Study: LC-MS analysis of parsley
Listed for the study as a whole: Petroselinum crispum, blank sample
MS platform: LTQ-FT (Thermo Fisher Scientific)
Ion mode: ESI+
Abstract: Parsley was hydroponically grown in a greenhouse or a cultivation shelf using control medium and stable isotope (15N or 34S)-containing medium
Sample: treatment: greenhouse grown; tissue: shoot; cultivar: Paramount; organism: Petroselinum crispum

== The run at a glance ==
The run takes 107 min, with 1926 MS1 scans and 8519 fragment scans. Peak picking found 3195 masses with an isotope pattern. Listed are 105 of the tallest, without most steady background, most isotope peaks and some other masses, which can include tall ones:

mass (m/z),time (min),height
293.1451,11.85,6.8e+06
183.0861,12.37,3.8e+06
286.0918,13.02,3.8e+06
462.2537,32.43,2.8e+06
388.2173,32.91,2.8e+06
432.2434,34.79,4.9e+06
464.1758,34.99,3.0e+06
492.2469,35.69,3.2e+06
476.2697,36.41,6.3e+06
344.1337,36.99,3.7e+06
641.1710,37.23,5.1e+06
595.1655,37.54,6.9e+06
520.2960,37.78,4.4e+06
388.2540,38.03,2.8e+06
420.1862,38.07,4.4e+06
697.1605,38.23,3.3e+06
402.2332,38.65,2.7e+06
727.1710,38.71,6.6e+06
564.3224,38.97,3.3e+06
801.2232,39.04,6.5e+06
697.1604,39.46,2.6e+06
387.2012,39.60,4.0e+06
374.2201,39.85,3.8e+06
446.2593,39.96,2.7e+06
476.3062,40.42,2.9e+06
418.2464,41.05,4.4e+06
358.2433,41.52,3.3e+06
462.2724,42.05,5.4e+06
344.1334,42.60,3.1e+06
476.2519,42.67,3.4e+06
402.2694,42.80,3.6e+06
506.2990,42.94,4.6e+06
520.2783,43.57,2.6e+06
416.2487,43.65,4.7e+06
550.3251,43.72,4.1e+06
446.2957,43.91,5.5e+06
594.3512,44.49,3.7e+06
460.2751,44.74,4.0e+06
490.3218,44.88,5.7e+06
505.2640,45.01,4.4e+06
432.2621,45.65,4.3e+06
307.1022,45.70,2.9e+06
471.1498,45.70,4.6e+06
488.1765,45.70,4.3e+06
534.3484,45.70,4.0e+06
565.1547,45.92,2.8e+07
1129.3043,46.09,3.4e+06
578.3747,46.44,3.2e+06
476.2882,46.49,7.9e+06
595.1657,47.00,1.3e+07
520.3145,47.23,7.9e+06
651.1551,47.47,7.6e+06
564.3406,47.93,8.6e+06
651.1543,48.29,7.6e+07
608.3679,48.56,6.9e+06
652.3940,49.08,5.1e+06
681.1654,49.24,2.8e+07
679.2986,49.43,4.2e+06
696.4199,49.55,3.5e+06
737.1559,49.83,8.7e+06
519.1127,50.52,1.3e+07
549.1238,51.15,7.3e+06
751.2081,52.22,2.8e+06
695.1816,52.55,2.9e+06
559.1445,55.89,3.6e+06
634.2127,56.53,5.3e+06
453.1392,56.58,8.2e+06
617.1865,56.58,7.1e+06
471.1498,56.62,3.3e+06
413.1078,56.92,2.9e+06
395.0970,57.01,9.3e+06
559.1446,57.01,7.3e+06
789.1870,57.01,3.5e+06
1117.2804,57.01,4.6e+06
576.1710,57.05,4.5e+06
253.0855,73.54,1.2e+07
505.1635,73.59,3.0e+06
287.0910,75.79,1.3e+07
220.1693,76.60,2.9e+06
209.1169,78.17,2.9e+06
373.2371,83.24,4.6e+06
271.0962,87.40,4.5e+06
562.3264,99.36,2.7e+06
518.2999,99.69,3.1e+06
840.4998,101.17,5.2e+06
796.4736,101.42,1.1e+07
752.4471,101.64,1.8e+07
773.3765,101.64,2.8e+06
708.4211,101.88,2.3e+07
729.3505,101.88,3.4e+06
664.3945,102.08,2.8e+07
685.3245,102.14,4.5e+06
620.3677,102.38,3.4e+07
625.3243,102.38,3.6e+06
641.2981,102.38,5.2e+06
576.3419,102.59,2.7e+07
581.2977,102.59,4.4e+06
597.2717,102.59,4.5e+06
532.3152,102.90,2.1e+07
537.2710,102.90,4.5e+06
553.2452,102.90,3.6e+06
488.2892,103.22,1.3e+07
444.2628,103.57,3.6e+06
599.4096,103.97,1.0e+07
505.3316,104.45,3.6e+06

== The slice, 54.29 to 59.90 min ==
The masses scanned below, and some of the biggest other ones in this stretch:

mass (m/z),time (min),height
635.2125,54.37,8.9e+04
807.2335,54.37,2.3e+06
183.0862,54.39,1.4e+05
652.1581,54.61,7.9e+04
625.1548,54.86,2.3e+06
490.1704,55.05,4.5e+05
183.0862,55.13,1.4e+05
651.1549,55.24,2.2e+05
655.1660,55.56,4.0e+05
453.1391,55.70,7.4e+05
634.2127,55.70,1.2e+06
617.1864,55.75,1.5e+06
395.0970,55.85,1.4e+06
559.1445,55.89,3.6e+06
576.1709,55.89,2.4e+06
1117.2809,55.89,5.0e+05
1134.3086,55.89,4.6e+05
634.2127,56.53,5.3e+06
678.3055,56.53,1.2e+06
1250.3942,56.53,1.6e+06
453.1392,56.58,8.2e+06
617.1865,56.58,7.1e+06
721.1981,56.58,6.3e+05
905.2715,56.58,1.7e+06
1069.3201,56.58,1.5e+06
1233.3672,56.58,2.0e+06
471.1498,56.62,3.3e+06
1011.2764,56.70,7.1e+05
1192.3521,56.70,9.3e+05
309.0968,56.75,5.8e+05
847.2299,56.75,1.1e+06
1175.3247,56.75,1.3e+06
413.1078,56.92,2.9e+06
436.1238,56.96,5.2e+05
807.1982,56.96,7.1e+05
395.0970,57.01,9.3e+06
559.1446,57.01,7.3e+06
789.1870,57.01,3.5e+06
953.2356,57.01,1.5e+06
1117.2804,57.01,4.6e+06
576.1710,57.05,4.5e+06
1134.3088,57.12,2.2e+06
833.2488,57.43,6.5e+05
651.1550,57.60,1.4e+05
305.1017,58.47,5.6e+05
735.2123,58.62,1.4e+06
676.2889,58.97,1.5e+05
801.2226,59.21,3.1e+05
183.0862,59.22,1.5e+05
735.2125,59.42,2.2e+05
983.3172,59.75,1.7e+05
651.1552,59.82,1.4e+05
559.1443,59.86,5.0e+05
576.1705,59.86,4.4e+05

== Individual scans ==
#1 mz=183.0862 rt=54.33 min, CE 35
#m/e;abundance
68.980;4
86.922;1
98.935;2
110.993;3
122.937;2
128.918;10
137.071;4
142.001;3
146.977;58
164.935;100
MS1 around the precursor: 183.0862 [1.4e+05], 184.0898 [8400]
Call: Best ion formula, uncertain: C6H15O6+. Some main peaks are unassigned, so the spectrum may be mixed.

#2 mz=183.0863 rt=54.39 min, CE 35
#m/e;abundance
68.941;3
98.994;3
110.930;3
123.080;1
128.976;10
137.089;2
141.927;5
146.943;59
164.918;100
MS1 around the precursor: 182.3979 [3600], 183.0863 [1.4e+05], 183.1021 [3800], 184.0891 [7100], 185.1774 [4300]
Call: Reads as inorganic or metal-containing ion. A better scan would help confirm this.

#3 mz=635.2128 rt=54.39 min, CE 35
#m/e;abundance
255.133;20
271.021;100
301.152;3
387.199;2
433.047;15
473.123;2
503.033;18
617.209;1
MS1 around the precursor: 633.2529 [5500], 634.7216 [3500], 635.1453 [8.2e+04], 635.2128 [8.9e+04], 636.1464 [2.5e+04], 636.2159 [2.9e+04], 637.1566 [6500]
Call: Tentative formulas, best first: C35H31N4O8+, score 0.08. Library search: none.

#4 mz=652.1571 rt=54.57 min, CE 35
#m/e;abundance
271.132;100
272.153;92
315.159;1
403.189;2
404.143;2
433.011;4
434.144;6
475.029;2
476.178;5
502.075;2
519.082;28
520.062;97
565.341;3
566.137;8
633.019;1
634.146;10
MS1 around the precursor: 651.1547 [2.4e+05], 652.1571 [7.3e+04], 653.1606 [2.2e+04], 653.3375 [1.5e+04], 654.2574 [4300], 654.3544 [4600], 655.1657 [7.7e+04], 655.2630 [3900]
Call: Tentative formulas, best first: C32H31NO12P+, score 0.90. Top candidate: [M+H]+ of C32H30NO12P. Assuming C32H31NO12P+: assigned product ions: 634.146 C32H29NO11P+, 520.062 C22H19NO12P+, 519.082 C27H20O9P+, 434.144 C21H24NO9+, 271.132 C17H19O3+. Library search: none.

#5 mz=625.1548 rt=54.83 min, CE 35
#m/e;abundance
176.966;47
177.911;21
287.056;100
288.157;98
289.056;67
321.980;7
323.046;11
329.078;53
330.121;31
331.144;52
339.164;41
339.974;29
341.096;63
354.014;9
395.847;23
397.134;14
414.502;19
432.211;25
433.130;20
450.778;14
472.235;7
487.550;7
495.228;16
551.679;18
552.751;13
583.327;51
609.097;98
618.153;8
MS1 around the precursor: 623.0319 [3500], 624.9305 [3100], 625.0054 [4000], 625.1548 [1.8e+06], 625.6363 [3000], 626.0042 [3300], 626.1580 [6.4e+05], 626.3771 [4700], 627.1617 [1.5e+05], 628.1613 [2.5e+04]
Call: Best ion formula, uncertain: C31H29O14+.

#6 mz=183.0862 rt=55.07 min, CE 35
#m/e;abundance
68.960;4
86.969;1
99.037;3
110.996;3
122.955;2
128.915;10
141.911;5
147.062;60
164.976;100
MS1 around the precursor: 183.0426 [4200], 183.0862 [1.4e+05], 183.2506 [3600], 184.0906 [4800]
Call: Best ion formula, uncertain: C6H15O6+. Some main peaks are unassigned, so the spectrum may be mixed.

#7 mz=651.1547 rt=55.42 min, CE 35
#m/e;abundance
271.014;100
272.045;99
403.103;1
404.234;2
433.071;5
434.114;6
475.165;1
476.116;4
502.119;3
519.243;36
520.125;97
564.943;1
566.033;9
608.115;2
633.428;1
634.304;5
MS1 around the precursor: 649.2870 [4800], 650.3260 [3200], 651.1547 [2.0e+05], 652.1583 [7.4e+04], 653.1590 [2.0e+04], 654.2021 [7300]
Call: Tentative formulas, best first: C35H33FKN2O3S2+, score 0.15. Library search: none.

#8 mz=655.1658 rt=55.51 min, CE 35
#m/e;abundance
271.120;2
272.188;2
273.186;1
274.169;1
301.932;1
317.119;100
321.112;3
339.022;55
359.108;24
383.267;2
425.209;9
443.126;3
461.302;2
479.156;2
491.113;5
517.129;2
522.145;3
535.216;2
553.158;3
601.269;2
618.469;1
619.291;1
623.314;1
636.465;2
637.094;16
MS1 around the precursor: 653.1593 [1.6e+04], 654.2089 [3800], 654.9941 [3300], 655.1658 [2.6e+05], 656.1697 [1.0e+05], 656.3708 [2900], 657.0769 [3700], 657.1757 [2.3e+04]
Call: Tentative formulas, best first: C24H37N2O15P2+, score 0.13. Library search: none.

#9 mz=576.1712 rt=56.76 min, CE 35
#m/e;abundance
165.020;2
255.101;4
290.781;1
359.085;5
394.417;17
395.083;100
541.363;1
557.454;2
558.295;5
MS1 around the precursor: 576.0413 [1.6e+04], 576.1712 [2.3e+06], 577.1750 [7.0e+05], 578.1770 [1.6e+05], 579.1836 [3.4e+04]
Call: Tentative formulas, best first: C27H30NO13+, score 0.81. Top candidate: [M+NH4]+ of C27H26O13. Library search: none.

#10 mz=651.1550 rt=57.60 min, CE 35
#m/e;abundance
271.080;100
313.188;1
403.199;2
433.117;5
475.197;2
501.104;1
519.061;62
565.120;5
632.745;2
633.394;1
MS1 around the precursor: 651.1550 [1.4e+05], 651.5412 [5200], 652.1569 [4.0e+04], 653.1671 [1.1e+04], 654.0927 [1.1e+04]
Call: Level 4: C29H30O17 | [M+H]+.
Fragment ions:
- 565.120: C25H25O15+ (C4H6O2 lost)
- 519.061: C19H19O17+ (C10H12 lost)
- 271.080: C12H15O7+

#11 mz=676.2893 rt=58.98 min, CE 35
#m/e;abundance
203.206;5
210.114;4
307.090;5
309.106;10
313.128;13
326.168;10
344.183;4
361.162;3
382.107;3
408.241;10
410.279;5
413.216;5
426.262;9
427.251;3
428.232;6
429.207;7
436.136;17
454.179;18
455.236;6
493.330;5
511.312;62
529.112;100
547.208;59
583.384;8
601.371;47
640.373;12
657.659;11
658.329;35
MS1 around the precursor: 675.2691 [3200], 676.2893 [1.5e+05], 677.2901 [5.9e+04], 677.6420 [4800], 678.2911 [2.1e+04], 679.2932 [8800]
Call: Tentative formulas, best first: C34H47NO11P+, score 0.25. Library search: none.

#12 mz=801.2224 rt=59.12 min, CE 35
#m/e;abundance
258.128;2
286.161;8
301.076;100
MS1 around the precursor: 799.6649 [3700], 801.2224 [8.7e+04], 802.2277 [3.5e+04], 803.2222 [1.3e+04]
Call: Best ion formula, uncertain: C38H41O19+.
Fragment ions:
- 301.076: C9H17O11+

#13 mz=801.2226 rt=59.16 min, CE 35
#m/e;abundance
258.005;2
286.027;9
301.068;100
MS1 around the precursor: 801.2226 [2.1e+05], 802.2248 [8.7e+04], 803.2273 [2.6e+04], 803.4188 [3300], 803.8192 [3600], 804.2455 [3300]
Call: Best ion formula, uncertain: C38H41O19+. A better scan would help confirm this.

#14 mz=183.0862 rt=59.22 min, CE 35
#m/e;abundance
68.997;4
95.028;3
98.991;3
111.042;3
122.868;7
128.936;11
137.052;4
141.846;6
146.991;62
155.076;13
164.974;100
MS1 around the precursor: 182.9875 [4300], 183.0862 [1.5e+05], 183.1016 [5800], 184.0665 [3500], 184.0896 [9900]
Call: Best ion formula, uncertain: C6H15O6+. Some main peaks are unassigned, so the spectrum may be mixed.

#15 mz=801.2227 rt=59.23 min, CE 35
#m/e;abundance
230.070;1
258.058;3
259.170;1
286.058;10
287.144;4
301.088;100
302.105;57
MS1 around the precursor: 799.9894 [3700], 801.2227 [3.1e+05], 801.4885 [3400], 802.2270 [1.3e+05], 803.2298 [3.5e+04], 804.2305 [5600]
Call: Best ion formula, uncertain: C38H41O19+. A better scan would help confirm this.

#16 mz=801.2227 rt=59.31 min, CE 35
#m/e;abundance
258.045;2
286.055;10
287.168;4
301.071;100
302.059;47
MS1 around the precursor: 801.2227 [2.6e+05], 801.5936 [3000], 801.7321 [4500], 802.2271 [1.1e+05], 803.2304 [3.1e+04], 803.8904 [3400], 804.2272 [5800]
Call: Composition C38H41O19+; not identified further.
Fragment ions:
- 302.059: C19H10O4+•
- 301.071: C16H13O6+

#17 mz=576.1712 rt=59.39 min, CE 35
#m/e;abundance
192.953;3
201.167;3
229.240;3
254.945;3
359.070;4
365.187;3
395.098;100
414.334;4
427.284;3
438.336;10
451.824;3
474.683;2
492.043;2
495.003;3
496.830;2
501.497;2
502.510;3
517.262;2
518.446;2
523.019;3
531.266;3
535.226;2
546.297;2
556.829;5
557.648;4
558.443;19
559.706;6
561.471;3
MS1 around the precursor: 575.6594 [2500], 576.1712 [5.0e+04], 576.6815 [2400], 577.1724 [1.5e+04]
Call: Best ion formula, uncertain: C27H30NO13+.
Fragment ions:
- 395.098: C18H19O10+ (C9H11NO3 lost)

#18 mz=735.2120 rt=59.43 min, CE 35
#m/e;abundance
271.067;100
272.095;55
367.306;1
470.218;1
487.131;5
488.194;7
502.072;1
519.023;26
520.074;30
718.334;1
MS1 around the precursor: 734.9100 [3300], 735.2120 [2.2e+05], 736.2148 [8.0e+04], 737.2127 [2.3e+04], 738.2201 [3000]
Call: Tentative formulas, best first: C28H40N4O17P+, score 0.10. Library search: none.

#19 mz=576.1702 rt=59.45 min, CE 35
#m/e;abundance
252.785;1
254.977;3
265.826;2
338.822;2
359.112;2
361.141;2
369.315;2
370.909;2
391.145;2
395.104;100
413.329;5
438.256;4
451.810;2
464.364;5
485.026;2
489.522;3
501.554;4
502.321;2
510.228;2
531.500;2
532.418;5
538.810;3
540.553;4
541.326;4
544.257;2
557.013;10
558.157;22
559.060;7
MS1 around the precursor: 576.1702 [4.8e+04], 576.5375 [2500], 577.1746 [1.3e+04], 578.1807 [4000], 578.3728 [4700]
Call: Tentative formulas, best first: C20H35NO16P+, score 0.30; C31H32NO6P2+, score 0.24. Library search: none.

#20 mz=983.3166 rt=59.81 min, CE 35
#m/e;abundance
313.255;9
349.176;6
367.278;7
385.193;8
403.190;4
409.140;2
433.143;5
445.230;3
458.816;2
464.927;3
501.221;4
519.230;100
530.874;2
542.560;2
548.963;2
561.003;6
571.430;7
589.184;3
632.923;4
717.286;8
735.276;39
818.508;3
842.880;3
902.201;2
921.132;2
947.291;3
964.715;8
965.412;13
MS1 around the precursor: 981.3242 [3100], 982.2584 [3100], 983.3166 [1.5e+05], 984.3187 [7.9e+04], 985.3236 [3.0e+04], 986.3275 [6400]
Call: Best ion formula, uncertain: C46H56NaO22+.
Fragment ions:
- 735.276: C41H44NaO11+
- 717.286: C38H46NaO12+
- 349.176: C21H26NaO3+

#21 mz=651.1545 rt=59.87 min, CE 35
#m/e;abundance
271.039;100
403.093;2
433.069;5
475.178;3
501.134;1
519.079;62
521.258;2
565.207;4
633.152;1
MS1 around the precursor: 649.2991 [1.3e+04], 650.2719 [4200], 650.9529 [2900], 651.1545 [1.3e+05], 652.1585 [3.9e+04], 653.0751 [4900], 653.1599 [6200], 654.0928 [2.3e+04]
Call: Tentative formulas, best first: C21H37N2O17P2+, score 0.10. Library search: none.

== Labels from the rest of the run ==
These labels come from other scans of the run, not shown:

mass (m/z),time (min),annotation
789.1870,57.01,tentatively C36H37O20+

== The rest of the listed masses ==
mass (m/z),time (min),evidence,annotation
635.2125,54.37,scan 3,not assigned
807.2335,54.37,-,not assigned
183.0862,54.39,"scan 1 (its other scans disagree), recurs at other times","tentatively C6H15O6+ (the spectrum may be mixed) (perhaps background, or a peak's tail)"
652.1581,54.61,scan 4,not assigned
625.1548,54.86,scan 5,tentatively C31H29O14+
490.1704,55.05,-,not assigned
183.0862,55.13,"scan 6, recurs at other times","tentatively C6H15O6+ (the spectrum may be mixed) (perhaps background, or a peak's tail)"
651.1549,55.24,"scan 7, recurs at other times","not assigned (perhaps background, or a peak's tail)"
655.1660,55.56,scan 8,not assigned
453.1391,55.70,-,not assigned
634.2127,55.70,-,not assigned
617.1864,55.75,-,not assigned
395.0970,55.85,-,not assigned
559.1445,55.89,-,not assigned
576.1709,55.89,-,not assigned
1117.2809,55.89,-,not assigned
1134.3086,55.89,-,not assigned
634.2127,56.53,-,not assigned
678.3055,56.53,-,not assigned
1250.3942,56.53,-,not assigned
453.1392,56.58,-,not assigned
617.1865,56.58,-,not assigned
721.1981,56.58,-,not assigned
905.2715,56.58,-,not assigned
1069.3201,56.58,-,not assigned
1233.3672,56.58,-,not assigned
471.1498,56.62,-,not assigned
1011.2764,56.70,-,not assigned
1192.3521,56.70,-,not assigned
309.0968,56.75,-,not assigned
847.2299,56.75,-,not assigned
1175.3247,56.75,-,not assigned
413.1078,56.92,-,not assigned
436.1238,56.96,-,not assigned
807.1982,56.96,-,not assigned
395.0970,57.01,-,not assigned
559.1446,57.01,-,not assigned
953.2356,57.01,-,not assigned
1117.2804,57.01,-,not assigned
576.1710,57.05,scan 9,not assigned
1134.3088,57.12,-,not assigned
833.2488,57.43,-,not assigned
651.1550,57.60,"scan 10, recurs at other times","probably C29H30O17 [M+H]+ (perhaps background, or a peak's tail)"
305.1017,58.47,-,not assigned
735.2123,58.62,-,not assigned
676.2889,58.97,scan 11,not assigned
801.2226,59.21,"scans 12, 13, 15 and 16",tentatively C38H41O19+
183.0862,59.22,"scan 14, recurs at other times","tentatively C6H15O6+ (the spectrum may be mixed) (perhaps background, or a peak's tail)"
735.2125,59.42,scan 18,not assigned
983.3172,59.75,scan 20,tentatively C46H56NaO22+
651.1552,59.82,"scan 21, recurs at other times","not assigned (perhaps background, or a peak's tail)"
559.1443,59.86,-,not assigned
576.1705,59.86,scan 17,tentatively C27H30NO13+